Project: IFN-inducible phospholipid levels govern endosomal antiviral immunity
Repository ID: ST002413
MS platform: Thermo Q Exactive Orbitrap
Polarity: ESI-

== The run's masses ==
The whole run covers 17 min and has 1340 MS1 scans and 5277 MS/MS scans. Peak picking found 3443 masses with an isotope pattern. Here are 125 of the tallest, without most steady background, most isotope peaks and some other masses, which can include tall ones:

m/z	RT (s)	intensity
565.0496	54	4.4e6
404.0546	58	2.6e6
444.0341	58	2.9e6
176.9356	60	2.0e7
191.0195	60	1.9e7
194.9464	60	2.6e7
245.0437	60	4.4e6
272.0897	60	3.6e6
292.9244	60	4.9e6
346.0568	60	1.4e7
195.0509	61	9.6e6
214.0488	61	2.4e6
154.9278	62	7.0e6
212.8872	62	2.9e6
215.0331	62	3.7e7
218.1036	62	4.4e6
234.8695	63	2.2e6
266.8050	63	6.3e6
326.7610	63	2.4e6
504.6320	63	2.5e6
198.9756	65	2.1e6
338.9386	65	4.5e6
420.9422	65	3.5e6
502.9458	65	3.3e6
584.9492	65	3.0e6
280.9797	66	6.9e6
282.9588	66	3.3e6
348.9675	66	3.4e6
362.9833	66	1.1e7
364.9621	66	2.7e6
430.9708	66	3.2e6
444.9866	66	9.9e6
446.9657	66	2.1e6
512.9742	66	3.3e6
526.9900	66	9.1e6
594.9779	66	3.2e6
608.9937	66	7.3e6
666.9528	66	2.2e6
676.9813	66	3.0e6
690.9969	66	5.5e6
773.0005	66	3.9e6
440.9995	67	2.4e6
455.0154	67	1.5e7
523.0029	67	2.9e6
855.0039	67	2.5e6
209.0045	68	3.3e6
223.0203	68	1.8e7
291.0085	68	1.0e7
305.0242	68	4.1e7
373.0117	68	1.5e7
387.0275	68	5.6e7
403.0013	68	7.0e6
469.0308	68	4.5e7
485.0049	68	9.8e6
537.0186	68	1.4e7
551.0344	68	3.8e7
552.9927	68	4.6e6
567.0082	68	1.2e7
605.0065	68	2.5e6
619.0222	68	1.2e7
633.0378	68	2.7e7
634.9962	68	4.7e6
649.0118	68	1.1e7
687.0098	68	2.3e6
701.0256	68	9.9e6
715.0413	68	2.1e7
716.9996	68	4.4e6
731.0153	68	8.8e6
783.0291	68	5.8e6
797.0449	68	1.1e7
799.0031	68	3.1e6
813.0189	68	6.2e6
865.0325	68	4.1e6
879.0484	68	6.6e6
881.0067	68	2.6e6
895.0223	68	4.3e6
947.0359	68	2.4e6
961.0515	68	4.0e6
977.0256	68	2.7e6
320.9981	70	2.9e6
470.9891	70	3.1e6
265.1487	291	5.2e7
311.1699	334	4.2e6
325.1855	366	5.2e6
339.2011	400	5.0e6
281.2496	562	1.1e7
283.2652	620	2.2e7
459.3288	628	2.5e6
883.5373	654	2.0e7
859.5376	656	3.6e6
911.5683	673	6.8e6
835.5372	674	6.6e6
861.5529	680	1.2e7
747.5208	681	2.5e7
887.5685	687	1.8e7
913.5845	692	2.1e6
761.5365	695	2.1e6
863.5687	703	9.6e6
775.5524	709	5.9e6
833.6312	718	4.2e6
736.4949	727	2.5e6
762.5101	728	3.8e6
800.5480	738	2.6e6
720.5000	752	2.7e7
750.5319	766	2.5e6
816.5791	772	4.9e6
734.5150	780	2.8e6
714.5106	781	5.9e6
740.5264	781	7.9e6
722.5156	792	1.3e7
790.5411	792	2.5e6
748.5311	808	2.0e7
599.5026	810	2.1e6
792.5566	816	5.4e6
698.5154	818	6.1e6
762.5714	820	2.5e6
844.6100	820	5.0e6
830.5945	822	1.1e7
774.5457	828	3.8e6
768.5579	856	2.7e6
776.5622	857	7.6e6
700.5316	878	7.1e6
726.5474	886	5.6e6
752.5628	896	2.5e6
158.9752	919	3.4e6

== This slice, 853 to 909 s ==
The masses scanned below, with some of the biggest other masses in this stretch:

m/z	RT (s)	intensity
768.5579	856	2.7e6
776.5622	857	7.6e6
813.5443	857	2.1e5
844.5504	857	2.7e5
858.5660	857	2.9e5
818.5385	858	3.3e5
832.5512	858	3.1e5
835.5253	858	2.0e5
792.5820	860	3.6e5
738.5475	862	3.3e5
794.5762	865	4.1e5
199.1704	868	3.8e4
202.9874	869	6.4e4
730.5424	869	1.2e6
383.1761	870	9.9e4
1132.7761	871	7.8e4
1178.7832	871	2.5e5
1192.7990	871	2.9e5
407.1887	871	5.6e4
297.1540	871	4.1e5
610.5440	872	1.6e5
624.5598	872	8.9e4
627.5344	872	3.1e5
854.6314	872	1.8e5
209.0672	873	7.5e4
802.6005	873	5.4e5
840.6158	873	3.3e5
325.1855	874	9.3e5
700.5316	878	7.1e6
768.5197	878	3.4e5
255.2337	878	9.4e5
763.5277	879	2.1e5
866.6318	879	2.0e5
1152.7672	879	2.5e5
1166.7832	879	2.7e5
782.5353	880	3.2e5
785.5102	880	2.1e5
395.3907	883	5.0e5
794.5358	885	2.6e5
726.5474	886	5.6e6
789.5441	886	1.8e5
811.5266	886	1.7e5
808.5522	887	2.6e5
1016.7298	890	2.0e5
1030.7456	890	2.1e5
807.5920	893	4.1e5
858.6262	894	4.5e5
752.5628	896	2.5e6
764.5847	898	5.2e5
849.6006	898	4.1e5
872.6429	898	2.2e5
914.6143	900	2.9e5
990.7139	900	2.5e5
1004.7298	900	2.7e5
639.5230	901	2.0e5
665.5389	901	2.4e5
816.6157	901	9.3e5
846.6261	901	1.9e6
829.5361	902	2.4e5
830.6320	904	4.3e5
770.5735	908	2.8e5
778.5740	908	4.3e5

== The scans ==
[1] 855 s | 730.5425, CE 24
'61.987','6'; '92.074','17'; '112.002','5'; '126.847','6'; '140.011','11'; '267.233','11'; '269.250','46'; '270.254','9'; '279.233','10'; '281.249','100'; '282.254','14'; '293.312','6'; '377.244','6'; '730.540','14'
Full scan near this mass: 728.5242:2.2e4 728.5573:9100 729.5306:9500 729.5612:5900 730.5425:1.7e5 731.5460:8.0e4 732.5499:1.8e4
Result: The fragments point to phosphatidylethanolamine: PE 17:0_18:1, C40H78NO8P, [M-H]-.
Peaks:
- 140.011 C6H4O4-•
- 267.233 C17H31O2-
- 269.250 C17H33O2-
- 279.233 C18H31O2-
- 281.249 C18H33O2-
- 730.540 precursor

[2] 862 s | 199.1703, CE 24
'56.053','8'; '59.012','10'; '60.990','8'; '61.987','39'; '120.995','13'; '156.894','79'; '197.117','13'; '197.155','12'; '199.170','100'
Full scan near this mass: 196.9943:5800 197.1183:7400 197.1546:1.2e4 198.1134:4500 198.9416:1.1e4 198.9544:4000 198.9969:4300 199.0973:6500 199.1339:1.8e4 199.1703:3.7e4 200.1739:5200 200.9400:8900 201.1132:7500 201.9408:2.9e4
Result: Likely inorganic or metal-containing ion. Estimated probability 0.80. The spectrum may be mixed.

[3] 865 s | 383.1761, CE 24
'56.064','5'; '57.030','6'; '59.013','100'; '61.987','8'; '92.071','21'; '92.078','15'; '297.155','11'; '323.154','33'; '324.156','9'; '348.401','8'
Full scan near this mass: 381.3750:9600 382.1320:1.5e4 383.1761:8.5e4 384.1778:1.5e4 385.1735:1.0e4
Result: Losses from the precursor: C2H4O2 to 323.154.

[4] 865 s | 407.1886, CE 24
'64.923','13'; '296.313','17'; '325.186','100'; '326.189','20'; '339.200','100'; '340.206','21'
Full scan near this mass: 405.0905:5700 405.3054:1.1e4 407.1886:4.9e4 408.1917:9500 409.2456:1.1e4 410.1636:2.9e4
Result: Ion formula probably C20H32NaO5S-. Another ion of the same compound would help confirm this.

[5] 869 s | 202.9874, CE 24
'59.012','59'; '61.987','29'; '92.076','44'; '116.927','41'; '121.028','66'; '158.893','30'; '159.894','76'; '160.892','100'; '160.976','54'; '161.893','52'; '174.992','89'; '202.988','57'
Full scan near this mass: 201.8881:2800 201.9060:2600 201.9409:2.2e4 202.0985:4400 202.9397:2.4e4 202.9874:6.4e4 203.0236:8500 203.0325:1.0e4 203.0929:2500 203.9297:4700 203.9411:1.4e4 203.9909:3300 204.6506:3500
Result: Likely inorganic or metal-containing ion. A better scan would help confirm this. Estimated probability 0.78.

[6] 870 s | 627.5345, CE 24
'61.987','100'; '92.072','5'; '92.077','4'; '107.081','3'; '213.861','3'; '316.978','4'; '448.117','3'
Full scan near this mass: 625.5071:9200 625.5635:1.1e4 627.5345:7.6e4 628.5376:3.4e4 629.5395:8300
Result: Likely inorganic or metal-containing ion. Estimated probability 0.65.

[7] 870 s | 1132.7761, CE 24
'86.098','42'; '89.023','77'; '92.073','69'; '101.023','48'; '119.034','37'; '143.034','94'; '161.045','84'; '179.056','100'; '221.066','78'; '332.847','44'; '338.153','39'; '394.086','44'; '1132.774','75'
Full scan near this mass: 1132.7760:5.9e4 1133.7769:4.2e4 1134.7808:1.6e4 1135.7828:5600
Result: Ion formula probably C60H110NO18-. A better scan would help confirm this. Estimated probability 0.70.
Peaks:
- 86.098 C5H12N-
- 161.045 C6H9O5-
- 179.056 C6H11O6-
- 221.066 C8H13O7-
- 338.153 C21H22O4-•
- 1132.774 precursor
Chance of each structure for C60H111NO18 [M-H]-:
- CCCCCCCCC=CCCCCCCCCCCCCCC(=O)NC(COC1OC(CO)C(OC2OC(CO)C(OC3OC(CO)C(O)C(O)C3O)C(O)C2O)C(O)C1O)C(O)C=CCCCCCCCCCCCCC 16%
- iGb3Cer d18:1/24:1, CCCCCCCCC=CCCCCCCCCCCCCCC(=O)NC(COC1OC(CO)C(OC2OC(CO)C(O)C(OC3OC(CO)C(O)C(O)C3O)C2O)C(O)C1O)C(O)C=CCCCCCCCCCCCCC 4%
- not listed 80%

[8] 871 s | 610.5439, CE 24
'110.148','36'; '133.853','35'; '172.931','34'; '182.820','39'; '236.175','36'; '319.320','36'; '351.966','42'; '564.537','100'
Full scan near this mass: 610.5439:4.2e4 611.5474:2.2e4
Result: The ion is C37H72NO5-. Some main peaks are unassigned, so the spectrum may be mixed.

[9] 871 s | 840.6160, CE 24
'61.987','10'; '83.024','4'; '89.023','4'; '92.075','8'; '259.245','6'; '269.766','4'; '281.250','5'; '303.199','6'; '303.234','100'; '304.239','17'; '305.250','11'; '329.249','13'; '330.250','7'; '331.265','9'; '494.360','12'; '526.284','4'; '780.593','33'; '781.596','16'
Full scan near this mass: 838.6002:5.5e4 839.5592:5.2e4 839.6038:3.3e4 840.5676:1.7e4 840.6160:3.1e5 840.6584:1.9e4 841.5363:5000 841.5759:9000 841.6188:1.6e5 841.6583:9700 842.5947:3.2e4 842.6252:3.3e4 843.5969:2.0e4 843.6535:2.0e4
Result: Ion C47H87NO9P-, likely [M+HCOO]- of C46H86NO7P; structure open. Estimated probability 0.92. Class: Glycerophospholipids.
Peaks:
- 303.234 C20H31O2-
- 305.250 C20H33O2-
- 329.249 C22H33O2-
- 331.265 C22H35O2-
- 780.593 C45H83NO7P-

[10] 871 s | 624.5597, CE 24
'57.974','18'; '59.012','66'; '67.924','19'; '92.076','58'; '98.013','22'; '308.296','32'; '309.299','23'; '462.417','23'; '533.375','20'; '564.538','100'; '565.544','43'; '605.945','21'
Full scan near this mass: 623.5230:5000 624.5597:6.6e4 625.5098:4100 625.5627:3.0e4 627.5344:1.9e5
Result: Likely the lipid Cer 36:1;O2 (C36H71NO3, [M+CH3COO]-).

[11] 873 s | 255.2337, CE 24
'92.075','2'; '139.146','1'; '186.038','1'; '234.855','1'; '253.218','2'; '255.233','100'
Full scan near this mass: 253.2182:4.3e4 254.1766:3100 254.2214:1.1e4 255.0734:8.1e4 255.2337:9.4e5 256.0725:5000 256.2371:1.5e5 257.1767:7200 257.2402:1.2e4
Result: Ion formula probably C16H31O2-. Possibly formed in the source.

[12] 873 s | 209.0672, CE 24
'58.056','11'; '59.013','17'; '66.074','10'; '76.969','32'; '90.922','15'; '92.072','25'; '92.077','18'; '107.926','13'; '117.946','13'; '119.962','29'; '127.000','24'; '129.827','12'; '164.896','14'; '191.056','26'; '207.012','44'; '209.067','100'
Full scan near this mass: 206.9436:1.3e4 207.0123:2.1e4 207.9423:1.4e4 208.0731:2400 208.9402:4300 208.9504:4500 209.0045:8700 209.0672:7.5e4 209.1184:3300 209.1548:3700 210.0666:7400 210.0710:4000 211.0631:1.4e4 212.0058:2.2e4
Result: Losses from the precursor: H2O to 191.056.

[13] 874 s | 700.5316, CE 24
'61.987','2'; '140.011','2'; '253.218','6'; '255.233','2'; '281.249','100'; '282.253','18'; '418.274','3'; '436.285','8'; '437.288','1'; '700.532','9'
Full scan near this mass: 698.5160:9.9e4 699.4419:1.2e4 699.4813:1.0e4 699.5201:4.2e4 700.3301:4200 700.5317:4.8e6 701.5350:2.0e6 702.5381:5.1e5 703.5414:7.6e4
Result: The ion is C39H75NO7P-. Estimated probability 1.00. Class: Glycerophospholipids.
Peaks:
- 253.218 C16H29O2-
- 281.249 C18H33O2-
- 436.285 C21H43NO6P-
- 700.532 precursor

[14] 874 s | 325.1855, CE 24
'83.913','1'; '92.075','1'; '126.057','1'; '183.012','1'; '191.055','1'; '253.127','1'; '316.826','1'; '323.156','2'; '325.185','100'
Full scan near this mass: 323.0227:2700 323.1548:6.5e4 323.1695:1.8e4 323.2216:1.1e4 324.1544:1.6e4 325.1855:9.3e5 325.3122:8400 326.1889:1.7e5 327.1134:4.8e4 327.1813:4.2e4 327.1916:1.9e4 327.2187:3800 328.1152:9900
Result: Ion C18H29O3S-, likely [M-H]- of C18H30O3S; structure open.

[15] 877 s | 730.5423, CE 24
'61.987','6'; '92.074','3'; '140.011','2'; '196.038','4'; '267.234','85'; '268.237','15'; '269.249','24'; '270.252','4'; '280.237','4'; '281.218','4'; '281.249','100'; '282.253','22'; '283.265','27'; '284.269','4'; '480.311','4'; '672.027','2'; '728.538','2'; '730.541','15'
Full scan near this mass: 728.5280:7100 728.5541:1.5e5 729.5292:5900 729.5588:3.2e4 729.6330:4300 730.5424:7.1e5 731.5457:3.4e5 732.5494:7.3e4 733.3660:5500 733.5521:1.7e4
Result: phosphatidylethanolamine; PE 35:1; C40H78NO8P; [M-H]-. Sum composition; the individual chains are not resolved.
Peaks:
- 196.038 C5H11NO5P-
- 267.234 C17H31O2-
- 269.249 C17H33O2-
- 281.249 C18H33O2-
- 283.265 C18H35O2-
- 480.311 C23H47NO7P-

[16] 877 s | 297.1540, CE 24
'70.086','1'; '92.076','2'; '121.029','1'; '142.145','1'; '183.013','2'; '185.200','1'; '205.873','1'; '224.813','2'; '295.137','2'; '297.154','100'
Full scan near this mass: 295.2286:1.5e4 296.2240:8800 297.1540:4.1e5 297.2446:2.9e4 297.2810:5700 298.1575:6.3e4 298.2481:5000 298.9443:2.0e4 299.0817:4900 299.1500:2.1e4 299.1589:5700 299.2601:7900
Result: The ion is C16H25O3S-. A better scan would help confirm this.

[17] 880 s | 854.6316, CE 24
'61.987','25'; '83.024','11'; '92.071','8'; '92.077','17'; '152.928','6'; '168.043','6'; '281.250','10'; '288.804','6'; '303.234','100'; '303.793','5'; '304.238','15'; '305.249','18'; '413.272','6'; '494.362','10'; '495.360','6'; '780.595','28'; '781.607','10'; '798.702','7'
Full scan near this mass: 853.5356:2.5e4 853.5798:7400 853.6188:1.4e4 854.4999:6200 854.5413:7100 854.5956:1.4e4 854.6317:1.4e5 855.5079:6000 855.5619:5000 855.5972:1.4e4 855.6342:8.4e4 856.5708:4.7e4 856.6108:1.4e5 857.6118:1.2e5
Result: Ion formula probably C48H89NO9P-. Estimated probability 0.76. Class: Glycerophospholipids.
Peaks:
- 168.043 C4H11NO4P-
- 281.250 C18H33O2-
- 303.234 C20H31O2-
- 305.249 C20H33O2-
- 494.362 C25H53NO6P-

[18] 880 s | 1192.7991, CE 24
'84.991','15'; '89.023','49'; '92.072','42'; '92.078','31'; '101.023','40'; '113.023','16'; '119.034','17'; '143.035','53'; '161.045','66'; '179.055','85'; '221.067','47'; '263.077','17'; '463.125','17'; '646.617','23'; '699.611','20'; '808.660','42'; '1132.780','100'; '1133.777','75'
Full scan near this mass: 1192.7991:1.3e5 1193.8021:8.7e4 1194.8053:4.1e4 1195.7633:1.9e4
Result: The ion is C62H114NO20-. A better scan would help confirm this.

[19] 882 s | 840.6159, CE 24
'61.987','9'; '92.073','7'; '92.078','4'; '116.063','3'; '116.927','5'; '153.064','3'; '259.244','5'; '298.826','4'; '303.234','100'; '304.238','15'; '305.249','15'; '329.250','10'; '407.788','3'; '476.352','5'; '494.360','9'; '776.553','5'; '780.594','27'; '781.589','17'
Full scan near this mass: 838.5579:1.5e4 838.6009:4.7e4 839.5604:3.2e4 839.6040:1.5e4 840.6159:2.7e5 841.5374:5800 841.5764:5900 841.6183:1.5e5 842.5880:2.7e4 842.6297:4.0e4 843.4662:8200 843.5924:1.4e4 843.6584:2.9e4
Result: Ion C47H87NO9P-, likely [M+HCOO]- of C46H86NO7P; structure open. Estimated probability 0.93. Class: Glycerophospholipids.
Peaks:
- 92.073 C3H10NO2-
- 259.244 C19H31-
- 303.234 C20H31O2-
- 305.249 C20H33O2-
- 329.250 C22H33O2-
- 476.352 C25H51NO5P-
- 780.594 C45H83NO7P-

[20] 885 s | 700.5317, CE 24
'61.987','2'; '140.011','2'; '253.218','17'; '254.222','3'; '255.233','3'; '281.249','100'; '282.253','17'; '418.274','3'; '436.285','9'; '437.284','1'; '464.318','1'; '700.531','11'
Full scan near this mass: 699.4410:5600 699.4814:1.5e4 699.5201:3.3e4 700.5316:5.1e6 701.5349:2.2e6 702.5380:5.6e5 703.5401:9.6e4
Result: The ion is C39H75NO7P-. Estimated probability 1.00. Class: Glycerophospholipids.
Peaks:
- 253.218 C16H29O2-
- 281.249 C18H33O2-
- 436.285 C21H43NO6P-
- 700.531 precursor

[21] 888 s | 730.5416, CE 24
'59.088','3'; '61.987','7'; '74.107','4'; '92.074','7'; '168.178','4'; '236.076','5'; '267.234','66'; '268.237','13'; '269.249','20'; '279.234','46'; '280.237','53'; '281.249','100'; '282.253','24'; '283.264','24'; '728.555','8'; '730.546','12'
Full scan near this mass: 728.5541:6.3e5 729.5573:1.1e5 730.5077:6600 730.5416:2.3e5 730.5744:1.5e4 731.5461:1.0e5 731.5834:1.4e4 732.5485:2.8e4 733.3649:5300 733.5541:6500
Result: [M-H]- of PE 35:1, C40H78NO8P. Estimated probability 0.92.
Peaks:
- 267.234 C17H31O2-
- 269.249 C17H33O2-
- 279.234 C18H31O2-
- 281.249 C18H33O2-
- 283.264 C18H35O2-
- 730.546 precursor

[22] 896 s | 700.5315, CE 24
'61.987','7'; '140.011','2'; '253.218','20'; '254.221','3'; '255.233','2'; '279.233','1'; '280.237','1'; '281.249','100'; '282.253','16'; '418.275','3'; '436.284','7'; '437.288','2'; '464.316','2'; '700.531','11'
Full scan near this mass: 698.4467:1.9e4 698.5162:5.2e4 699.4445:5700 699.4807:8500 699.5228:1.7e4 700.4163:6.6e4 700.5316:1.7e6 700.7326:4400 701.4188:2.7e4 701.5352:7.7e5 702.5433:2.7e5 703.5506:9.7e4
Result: Ion C39H75NO7P-, likely [M-H]- of C39H76NO7P; structure open. Estimated probability 0.94. Class: Glycerophospholipids.
Peaks:
- 253.218 C16H29O2-
- 281.249 C18H33O2-
- 436.284 C21H43NO6P-
- 700.531 precursor

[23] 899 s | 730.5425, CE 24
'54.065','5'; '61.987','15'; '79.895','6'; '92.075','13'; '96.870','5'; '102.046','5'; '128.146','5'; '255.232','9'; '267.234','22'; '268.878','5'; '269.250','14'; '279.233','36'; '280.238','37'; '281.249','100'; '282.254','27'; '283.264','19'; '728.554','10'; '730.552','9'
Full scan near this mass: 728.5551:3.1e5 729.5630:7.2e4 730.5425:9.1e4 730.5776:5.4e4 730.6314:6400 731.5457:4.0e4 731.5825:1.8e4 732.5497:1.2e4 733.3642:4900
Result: The ion is C40H77NO8P-. Estimated probability 0.99. Class: Glycerophospholipids.
Peaks:
- 128.146 C8H18N-
- 267.234 C17H31O2-
- 269.250 C17H33O2-
- 279.233 C18H31O2-
- 281.249 C18H33O2-

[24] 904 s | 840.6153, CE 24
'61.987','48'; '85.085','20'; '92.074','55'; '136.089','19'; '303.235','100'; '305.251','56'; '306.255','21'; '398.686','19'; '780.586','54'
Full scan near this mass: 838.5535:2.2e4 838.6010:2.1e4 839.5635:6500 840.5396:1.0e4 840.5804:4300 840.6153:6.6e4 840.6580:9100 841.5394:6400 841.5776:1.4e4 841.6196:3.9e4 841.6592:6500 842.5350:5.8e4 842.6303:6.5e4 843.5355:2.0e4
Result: Ion formula probably C47H87NO9P-. A better scan would help confirm this.

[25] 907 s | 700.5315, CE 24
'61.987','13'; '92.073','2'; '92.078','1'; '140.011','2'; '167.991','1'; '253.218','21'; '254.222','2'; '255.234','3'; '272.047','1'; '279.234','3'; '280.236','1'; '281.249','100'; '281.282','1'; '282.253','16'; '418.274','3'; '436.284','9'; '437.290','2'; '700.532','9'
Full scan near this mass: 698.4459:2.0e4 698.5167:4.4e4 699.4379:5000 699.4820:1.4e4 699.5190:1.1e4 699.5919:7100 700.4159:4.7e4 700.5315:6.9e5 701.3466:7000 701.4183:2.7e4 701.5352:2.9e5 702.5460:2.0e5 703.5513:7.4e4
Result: The ion is C39H75NO7P-. Estimated probability 1.00. Class: Glycerophospholipids.
Peaks:
- 253.218 C16H29O2-
- 281.249 C18H33O2-
- 436.284 C21H43NO6P-
- 700.532 precursor

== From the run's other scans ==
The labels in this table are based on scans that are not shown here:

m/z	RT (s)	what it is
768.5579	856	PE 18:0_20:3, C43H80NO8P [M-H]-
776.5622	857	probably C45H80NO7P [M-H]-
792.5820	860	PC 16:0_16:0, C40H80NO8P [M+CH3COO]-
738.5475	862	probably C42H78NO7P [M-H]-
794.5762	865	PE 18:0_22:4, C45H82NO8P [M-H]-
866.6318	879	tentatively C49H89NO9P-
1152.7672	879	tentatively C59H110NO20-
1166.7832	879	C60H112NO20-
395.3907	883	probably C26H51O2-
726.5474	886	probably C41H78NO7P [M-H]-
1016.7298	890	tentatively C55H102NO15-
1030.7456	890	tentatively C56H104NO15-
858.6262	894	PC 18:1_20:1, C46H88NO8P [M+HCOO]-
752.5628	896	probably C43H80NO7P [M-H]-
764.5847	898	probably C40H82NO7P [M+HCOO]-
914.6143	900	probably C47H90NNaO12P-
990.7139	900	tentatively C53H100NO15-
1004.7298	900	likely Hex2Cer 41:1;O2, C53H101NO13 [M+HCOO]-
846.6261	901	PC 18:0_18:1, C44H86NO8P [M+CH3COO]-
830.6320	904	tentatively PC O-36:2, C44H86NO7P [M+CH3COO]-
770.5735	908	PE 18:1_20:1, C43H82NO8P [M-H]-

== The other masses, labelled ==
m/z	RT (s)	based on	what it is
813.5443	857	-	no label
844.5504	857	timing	probably [M-H+HCOONa]- of the molecule that gives 776.5622 (C45H80NO7P)
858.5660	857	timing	probably [M-H+CH3COONa]- of the molecule that gives 776.5622 (C45H80NO7P)
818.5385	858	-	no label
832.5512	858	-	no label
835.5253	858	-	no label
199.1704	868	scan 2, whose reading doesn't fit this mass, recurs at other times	no label (perhaps background, or a peak's tail)
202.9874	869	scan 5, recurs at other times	probably an inorganic or metal-containing ion (perhaps background, or a peak's tail)
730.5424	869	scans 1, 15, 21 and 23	PE 17:0_18:1, C40H78NO8P [M-H]-
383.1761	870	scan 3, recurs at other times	no label (perhaps background, or a peak's tail)
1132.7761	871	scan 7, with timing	probably [M-H]- of the molecule that gives 1192.7990 (C60H111NO18)
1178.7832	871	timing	probably [M+HCOO]- of the molecule that gives 1192.7990 (C60H111NO18)
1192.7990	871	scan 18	probably C62H114NO20-, which with 1132.7761 and 1178.7832 fits [M+CH3COO]- of C60H111NO18
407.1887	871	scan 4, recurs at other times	tentatively C20H32NaO5S- (perhaps background, or a peak's tail)
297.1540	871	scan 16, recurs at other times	probably C16H25O3S- (perhaps background, or a peak's tail)
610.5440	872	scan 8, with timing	probably [M+HCOO]- of the molecule that gives 624.5598 (likely Cer 36:1;O2)
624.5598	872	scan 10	likely Cer 36:1;O2, C36H71NO3 [M+CH3COO]-
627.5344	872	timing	probably [M+NO3]- of the molecule that gives 624.5598 (likely Cer 36:1;O2)
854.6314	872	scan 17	tentatively C48H89NO9P-
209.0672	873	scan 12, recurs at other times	no label (perhaps background, or a peak's tail)
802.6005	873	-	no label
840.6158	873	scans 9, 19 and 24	probably C46H86NO7P [M+HCOO]-
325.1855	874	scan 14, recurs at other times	probably C18H30O3S [M-H]- (perhaps background, or a peak's tail)
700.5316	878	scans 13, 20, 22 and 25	probably C39H76NO7P [M-H]-
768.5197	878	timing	probably [M-H+HCOONa]- of the molecule that gives 700.5316 (C39H76NO7P)
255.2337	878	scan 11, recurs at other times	tentatively C16H31O2- (perhaps background, or a peak's tail)
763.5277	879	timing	probably [M+NO3]- of the molecule that gives 700.5316 (C39H76NO7P)
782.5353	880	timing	probably [M-H+CH3COONa]- of the molecule that gives 700.5316 (C39H76NO7P)
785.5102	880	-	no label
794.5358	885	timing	probably [M-H+HCOONa]- of the molecule that gives 726.5474 (C41H78NO7P)
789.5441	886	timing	probably [M+NO3]- of the molecule that gives 726.5474 (C41H78NO7P)
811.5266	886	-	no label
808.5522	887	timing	probably [M-H+CH3COONa]- of the molecule that gives 726.5474 (C41H78NO7P)
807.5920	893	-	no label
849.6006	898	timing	probably [M+NO3]- of the molecule that gives 846.6261 (PC 18:0_18:1)
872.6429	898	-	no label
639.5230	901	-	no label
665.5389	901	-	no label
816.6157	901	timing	probably [M+HCOO]- of the molecule that gives 830.6320 (tentatively PC O-36:2)
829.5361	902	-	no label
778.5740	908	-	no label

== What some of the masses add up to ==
- At 857 s, 3 masses probably come from one molecule, C45H80NO7P: 776.5622 [M-H]-, 844.5504 [M-H+HCOONa]- and 858.5660 [M-H+CH3COONa]-.
- At 871 s, 3 masses probably come from one molecule, C60H111NO18: 1192.7990 [M+CH3COO]-, 1132.7761 [M-H]- and 1178.7832 [M+HCOO]-.
- At 872 s, 3 masses probably come from one molecule, likely Cer 36:1;O2 (C36H71NO3): 624.5598 [M+CH3COO]-, 610.5440 [M+HCOO]- and 627.5344 [M+NO3]-.
- At 878 s, 4 masses probably come from one molecule, C39H76NO7P: 700.5316 [M-H]-, 763.5277 [M+NO3]-, 768.5197 [M-H+HCOONa]- and 782.5353 [M-H+CH3COONa]-.
- At 886 s, 4 masses probably come from one molecule, C41H78NO7P: 726.5474 [M-H]-, 789.5441 [M+NO3]-, 794.5358 [M-H+HCOONa]- and 808.5522 [M-H+CH3COONa]-.
- At 901 s, 2 masses probably come from one molecule, PC 18:0_18:1 (C44H86NO8P): 846.6261 [M+CH3COO]- and 849.6006 [M+NO3]-.
- At 904 s, 2 masses probably come from one molecule, tentatively PC O-36:2 (C44H86NO7P): 830.6320 [M+CH3COO]- and 816.6157 [M+HCOO]-.